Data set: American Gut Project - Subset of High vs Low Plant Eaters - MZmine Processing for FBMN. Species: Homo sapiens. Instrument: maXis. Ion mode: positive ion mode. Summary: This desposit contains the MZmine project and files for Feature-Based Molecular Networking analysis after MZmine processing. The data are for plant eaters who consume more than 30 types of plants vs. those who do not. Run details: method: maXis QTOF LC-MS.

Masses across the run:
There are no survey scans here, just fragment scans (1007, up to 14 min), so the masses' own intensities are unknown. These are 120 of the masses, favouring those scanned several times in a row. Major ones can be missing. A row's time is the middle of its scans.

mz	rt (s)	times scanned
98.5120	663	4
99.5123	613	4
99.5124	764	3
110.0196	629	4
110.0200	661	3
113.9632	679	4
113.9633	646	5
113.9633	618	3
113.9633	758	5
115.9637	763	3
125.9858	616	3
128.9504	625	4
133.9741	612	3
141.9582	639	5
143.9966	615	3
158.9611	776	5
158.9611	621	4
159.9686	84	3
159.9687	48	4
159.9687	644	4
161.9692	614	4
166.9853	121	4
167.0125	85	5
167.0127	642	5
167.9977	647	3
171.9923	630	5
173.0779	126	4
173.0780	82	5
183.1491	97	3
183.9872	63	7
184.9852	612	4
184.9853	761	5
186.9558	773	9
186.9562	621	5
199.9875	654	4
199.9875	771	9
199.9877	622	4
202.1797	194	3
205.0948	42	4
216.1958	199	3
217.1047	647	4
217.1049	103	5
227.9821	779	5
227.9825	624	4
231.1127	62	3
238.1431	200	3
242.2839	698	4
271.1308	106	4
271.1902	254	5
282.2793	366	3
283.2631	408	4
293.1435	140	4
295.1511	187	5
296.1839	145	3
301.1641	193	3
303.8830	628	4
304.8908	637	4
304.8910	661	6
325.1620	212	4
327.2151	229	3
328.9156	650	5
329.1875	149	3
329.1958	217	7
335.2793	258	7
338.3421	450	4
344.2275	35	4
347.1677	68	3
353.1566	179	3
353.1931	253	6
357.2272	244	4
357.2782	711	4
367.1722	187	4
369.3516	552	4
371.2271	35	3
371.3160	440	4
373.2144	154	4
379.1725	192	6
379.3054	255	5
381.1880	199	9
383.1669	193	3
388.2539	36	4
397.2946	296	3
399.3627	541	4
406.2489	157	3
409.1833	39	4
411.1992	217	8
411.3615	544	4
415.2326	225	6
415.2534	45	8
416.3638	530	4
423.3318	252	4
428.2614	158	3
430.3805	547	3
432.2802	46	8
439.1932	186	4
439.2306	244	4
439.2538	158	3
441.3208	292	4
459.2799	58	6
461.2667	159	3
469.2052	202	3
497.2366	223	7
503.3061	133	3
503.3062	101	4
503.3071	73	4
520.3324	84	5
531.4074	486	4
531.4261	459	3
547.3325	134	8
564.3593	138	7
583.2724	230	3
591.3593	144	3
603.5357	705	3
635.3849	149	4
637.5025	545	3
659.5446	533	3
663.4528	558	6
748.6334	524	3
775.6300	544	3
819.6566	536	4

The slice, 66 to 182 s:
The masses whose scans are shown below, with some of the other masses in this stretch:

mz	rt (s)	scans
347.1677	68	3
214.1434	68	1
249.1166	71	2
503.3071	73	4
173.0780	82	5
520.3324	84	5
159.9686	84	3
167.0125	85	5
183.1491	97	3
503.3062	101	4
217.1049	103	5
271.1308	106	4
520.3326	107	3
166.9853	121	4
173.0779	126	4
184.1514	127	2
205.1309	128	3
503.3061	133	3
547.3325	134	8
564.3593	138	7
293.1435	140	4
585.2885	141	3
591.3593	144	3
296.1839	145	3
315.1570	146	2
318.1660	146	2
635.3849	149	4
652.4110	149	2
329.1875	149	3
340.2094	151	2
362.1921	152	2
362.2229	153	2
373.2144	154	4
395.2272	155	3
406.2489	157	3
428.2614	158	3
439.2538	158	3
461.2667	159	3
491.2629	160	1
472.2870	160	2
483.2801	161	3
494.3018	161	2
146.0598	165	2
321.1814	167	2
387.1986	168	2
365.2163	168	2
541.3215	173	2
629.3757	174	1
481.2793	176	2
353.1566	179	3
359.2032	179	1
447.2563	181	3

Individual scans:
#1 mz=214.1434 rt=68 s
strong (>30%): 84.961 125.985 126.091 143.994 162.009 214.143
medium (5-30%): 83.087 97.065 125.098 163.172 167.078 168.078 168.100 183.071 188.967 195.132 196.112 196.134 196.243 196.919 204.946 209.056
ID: Best ion formula, uncertain: C11H20NO3+.

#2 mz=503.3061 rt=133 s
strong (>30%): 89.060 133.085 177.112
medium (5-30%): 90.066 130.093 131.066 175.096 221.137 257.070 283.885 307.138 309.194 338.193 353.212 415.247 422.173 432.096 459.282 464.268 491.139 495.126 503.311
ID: Composition C22H47O12+; not identified further. Class: Organooxygen compounds. May be an in-source fragment.
Fragment ions: 221.137: C10H21O5+; 177.112: C8H17O4+; 175.096: C8H15O4+; 133.085: C6H13O3+; 89.060: C4H9O2+

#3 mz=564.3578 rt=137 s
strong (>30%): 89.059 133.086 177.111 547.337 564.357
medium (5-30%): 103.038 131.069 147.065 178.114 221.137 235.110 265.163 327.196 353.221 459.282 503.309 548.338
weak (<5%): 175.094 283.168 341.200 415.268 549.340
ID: [M+NH4]+ of C24H50O13: dodecaethylene glycol, OCCOCCOCCOCCOCCOCCOCCOCCOCCOCCOCCOCCO. Class: Organooxygen compounds.
Candidates for C24H50O13 [M+NH4]+, with the chance of each: dodecaethylene glycol, OCCOCCOCCOCCOCCOCCOCCOCCOCCOCCOCCOCCO: 0.96; none of these: 0.04
Fragment ions: 564.357: C24H54NO13+ (precursor); 415.268: C22H39O7+; 283.168: C19H23O2+; 265.163: C12H25O6+; 235.110: C17H15O+; 221.137: C10H21O5+; 177.111: C8H17O4+; 147.065: C6H11O4+; 133.086: C6H13O3+; 103.038: C4H7O3+; 89.059: C4H9O2+

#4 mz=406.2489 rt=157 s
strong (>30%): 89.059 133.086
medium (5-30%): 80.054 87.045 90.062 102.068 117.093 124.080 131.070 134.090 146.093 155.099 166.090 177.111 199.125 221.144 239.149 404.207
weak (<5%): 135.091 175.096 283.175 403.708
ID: Fragments with one fitting formula: 133.086 C6H13O3+, 131.070 C6H11O3+, 89.059 C4H9O2+. Often a marker: 133.086 (polyethylene glycol unit), 89.059 (polyethylene glycol unit); isomers are possible.

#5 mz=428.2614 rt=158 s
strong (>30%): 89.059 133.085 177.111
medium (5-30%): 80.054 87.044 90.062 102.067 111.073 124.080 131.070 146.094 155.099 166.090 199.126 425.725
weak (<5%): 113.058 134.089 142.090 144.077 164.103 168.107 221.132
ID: Fragments with one fitting formula: 131.070 C6H11O3+, 89.059 C4H9O2+, 87.044 C4H7O2+. Often a marker: 89.059 (polyethylene glycol unit); isomers are possible.

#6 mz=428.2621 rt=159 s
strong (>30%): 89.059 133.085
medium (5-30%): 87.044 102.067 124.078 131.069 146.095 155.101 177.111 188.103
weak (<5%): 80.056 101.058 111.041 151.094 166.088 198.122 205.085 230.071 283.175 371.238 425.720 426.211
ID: Fragments with one fitting formula: 89.059 C4H9O2+, 87.044 C4H7O2+. Often a marker: 89.059 (polyethylene glycol unit); isomers are possible.

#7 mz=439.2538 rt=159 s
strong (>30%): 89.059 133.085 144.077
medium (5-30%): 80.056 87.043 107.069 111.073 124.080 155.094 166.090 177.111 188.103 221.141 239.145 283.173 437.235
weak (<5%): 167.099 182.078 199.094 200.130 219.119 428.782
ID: Fragments with one fitting formula: 107.069 C4H11O3+, 89.059 C4H9O2+, 87.043 C4H7O2+. Often a marker: 89.059 (polyethylene glycol unit); isomers are possible.

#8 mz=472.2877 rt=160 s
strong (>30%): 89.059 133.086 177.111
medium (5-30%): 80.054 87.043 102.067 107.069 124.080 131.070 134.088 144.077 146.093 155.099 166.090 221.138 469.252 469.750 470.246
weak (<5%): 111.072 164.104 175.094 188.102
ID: Fragments with one fitting formula: 133.086 C6H13O3+, 89.059 C4H9O2+. Often a marker: 133.086 (polyethylene glycol unit), 89.059 (polyethylene glycol unit); isomers are possible.

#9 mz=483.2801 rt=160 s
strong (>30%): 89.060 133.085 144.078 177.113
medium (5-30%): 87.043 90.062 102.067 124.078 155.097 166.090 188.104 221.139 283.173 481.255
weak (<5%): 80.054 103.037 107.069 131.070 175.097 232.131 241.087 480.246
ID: Fragments with one fitting formula: 89.060 C4H9O2+, 87.043 C4H7O2+. Often a marker: 89.060 (polyethylene glycol unit); isomers are possible.

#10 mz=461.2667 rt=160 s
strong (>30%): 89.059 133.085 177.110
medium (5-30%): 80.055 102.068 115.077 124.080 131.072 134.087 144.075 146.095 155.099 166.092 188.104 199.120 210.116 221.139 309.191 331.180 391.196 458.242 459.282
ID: Fragments with one fitting formula: 146.095 C10H12N+, 89.059 C4H9O2+. Often a marker: 89.059 (polyethylene glycol unit); isomers are possible.

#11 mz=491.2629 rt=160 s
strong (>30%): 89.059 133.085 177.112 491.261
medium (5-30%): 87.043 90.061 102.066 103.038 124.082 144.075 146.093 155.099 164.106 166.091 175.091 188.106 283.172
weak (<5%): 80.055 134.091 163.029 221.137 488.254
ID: Fragments with one fitting formula: 144.075 C5H10N3O2+, 103.038 C4H7O3+, 89.059 C4H9O2+, 87.043 C4H7O2+. Often a marker: 89.059 (polyethylene glycol unit); isomers are possible.

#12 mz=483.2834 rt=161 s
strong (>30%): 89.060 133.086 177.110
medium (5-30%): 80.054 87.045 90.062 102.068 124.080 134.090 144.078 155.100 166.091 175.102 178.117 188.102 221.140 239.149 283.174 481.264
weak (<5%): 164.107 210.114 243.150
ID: Fragments with one fitting formula: 133.086 C6H13O3+, 89.060 C4H9O2+. Often a marker: 133.086 (polyethylene glycol unit), 89.060 (polyethylene glycol unit); isomers are possible.

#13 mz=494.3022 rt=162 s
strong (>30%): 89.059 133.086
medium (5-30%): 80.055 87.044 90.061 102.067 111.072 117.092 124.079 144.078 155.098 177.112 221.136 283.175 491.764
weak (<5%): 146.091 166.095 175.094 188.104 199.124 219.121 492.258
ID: Fragments with one fitting formula: 133.086 C6H13O3+, 89.059 C4H9O2+, 87.044 C4H7O2+. Often a marker: 133.086 (polyethylene glycol unit), 89.059 (polyethylene glycol unit); isomers are possible.

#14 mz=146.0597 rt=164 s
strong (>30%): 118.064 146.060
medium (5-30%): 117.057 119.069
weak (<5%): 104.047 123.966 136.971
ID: Composition C9H8NO+; not identified further.
Fragment ions: 146.060: C9H8NO+ (precursor); 118.064: C8H8N+; 117.057: C8H7N+•

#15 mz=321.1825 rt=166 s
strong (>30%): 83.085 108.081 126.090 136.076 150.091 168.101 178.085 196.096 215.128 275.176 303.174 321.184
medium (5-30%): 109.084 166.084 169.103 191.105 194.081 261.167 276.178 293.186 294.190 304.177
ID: C17H25N2O4+; most likely C17H24N2O4 as [M+H]+. No structure assigned.
Fragment ions: 293.186: C16H25N2O3+; 275.176: C16H23N2O2+; 215.128: C11H19O4+; 196.096: C10H14NO3+; 194.081: C10H12NO3+; 178.085: C10H12NO2+; 168.101: C9H14NO2+; 150.091: C9H12NO+; 136.076: C8H10NO+; 126.090: C7H12NO+; 108.081: C7H10N+; 83.085: C6H11+

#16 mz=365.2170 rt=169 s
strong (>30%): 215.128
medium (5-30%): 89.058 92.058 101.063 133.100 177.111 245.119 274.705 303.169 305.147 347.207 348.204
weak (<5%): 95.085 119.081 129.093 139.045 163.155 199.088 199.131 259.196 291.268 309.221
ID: Best ion formula, uncertain: C17H33O8+.
Candidates for C17H32O8 [M+H]+, with the chance of each: bis(1-methoxyethyl) 2,2,3,3-tetramethylheptanediperoxoate, COC(C)OOC(=O)CCCC(C)(C)C(C)(C)C(=O)OOC(C)OC: 0.15; CC(CCC(CO)(CO)CO)=C(C)C(=O)OCCC(CO)(CO)CO: 0.07; C=C(OCCOCCOCCOCCO)C(=O)OCCCCCCO: 0.03; none of these: 0.75
Fragment ions: 347.207: C17H31O7+; 215.128: C11H19O4+; 177.111: C8H17O4+; 133.100: C10H13+

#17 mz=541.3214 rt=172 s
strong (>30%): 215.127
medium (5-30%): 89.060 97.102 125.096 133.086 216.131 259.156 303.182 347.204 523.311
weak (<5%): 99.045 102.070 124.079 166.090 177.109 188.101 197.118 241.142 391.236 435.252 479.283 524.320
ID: C25H49O12+; most likely C25H48O12 as [M+H]+. No structure assigned.
Candidates for C25H48O12 [M+H]+, with the chance of each: O=C(O)CCCCCCCC(=O)OCCOCCOCCOCCOCCOCCOCCOCCO (in silico): 0.19; none of these: 0.81
Fragment ions: 523.311: C25H47O11+; 347.204: C17H31O7+; 215.127: C11H19O4+; 133.086: C6H13O3+; 125.096: C8H13O+; 97.102: C7H13+; 89.060: C4H9O2+

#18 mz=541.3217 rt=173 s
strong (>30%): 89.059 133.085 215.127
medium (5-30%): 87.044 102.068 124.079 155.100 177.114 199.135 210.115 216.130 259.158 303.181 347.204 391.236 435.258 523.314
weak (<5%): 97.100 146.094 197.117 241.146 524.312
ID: Best ion formula, uncertain: C25H49O12+.
Candidates for C25H48O12 [M+H]+, with the chance of each: O=C(O)CCCCCCCC(=O)OCCOCCOCCOCCOCCOCCOCCOCCO (in silico): 0.17; none of these: 0.83
Fragment ions: 435.258: C21H39O9+; 347.204: C17H31O7+; 303.181: C15H27O6+; 215.127: C11H19O4+; 197.117: C11H17O3+; 133.085: C6H13O3+; 97.100: C7H13+; 89.059: C4H9O2+; 87.044: C4H7O2+

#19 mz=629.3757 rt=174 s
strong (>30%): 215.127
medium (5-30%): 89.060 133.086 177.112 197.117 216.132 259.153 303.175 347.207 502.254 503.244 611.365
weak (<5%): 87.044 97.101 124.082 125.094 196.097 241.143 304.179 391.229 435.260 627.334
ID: C29H57O14+; most likely C29H56O14 as [M+H]+. No structure assigned.
Candidates for C29H56O14 [M+H]+, with the chance of each: O=C(O)CCCCCCCC(=O)OCCOCCOCCOCCOCCOCCOCCOCCOCCOCCO (in silico): 0.14; O=C(CCCCCCCC(=O)OCCOCCOCCOCCOCCO)OCCOCCOCCOCCOCCO (in silico): 0.03; O=C(CCCCCCCC(=O)OCCOCCOCCOCCOCCOCCO)OCCOCCOCCOCCO (in silico): 0.03; none of these: 0.80
Fragment ions: 611.365: C29H55O13+; 347.207: C17H31O7+; 303.175: C22H23O+; 259.153: C13H23O5+; 215.127: C11H19O4+; 197.117: C11H17O3+; 177.112: C8H17O4+; 133.086: C6H13O3+; 89.060: C4H9O2+

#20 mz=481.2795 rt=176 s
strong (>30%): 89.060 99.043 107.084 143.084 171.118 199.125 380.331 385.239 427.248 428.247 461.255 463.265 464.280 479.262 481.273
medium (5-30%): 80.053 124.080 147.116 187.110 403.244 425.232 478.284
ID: Neutral losses: 3 H2O to 427.248. Fragments with one fitting formula: 147.116 C11H15+, 107.084 C8H11+, 89.060 C4H9O2+. Often a marker: 89.060 (polyethylene glycol unit); isomers are possible.

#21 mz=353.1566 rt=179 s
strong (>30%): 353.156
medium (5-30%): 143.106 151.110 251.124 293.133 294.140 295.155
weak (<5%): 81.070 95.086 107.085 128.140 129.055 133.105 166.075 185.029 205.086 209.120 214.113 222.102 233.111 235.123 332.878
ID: Fragments with one fitting formula: 129.055 C6H9O3+, 107.085 C8H11+, 95.086 C7H11+, 81.070 C6H9+.

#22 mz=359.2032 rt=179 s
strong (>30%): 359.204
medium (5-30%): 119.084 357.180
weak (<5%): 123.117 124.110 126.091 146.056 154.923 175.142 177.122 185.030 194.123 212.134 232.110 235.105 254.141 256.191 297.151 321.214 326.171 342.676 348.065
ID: Fragments with one fitting formula: 123.117 C9H15+, 119.084 C9H11+.

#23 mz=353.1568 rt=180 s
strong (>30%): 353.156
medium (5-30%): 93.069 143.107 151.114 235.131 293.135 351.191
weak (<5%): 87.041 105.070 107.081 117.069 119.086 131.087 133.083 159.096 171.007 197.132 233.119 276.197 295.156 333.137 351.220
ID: Best ion formula, uncertain: C16H26NaO7+.
Fragment ions: 353.156: C16H26NaO7+ (precursor); 293.135: C14H22NaO5+; 197.132: C15H17+; 143.107: C8H15O2+; 119.086: C9H11+; 117.069: C9H9+; 105.070: C8H9+; 93.069: C7H9+

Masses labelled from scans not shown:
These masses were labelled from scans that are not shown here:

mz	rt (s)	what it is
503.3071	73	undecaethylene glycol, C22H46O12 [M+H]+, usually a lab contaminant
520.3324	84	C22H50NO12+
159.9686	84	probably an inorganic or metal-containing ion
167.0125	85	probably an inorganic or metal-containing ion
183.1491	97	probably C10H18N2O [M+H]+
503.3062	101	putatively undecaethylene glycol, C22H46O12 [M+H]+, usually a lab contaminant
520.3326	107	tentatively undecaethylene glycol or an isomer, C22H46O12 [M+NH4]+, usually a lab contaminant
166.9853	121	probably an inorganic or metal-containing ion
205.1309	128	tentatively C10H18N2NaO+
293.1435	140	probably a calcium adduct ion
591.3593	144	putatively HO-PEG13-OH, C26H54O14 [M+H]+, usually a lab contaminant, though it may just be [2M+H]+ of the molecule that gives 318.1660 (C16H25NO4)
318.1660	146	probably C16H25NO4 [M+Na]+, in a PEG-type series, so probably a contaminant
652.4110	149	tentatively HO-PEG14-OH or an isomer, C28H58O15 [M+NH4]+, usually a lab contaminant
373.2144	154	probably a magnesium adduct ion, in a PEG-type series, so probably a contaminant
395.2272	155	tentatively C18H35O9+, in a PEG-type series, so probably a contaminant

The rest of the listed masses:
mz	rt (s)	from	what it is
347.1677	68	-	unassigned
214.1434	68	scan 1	tentatively C11H20NO3+
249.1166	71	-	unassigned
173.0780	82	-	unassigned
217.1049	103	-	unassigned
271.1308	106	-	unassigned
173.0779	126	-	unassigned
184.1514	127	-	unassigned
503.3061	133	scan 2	C22H47O12+
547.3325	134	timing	probably [M+H]+ of the molecule that gives 564.3593 (dodecaethylene glycol), usually a lab contaminant
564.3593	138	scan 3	dodecaethylene glycol, C24H50O13 [M+NH4]+, usually a lab contaminant
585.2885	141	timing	probably [M+K]+ of the molecule that gives 564.3593 (dodecaethylene glycol), usually a lab contaminant
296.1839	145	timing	probably [M+H]+ of the molecule that gives 318.1660 (C16H25NO4), in a PEG-type series, so probably a contaminant
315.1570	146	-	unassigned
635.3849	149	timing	probably [M+H]+ of the molecule that gives 652.4110 (tentatively HO-PEG14-OH or an isomer), usually a lab contaminant
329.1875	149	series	likely a PEG-type polymer or detergent, in a series 44.026 Da apart in neutral mass
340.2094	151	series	likely a PEG-type polymer or detergent, in a series 44.026 Da apart in neutral mass
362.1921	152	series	likely a PEG-type polymer or detergent, in a series 44.026 Da apart in neutral mass
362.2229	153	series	likely a PEG-type polymer or detergent, in a series 44.026 Da apart in neutral mass
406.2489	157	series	likely a PEG-type polymer or detergent, in a series 44.026 Da apart in neutral mass
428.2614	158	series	likely a PEG-type polymer or detergent, in a series 44.026 Da apart in neutral mass
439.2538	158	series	likely a PEG-type polymer or detergent, in a series 44.026 Da apart in neutral mass
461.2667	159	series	likely a PEG-type polymer or detergent, in a series 44.026 Da apart in neutral mass
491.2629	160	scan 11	unassigned
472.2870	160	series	likely a PEG-type polymer or detergent, in a series 44.026 Da apart in neutral mass
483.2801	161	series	likely a PEG-type polymer or detergent, in a series 44.026 Da apart in neutral mass
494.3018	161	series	likely a PEG-type polymer or detergent, in a series 44.026 Da apart in neutral mass
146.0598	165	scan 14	C9H8NO+
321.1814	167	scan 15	probably C17H24N2O4 [M+H]+
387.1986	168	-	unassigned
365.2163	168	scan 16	tentatively C17H33O8+
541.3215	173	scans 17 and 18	probably C25H48O12 [M+H]+
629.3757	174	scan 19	probably C29H56O14 [M+H]+
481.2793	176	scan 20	unassigned
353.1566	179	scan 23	tentatively C16H26NaO7+
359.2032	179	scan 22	unassigned
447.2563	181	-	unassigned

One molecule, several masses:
- At 138 s, 3 masses probably come from one molecule, dodecaethylene glycol (C24H50O13), usually a lab contaminant: 564.3593 [M+NH4]+, 547.3325 [M+H]+ and 585.2885 [M+K]+.
- At 146 s, 2 masses probably come from one molecule, C16H25NO4, in a PEG-type series, so probably a contaminant: 318.1660 [M+Na]+ and 296.1839 [M+H]+.
- At 149 s, 2 masses probably come from one molecule, tentatively HO-PEG14-OH or an isomer (C28H58O15), usually a lab contaminant: 652.4110 [M+NH4]+ and 635.3849 [M+H]+.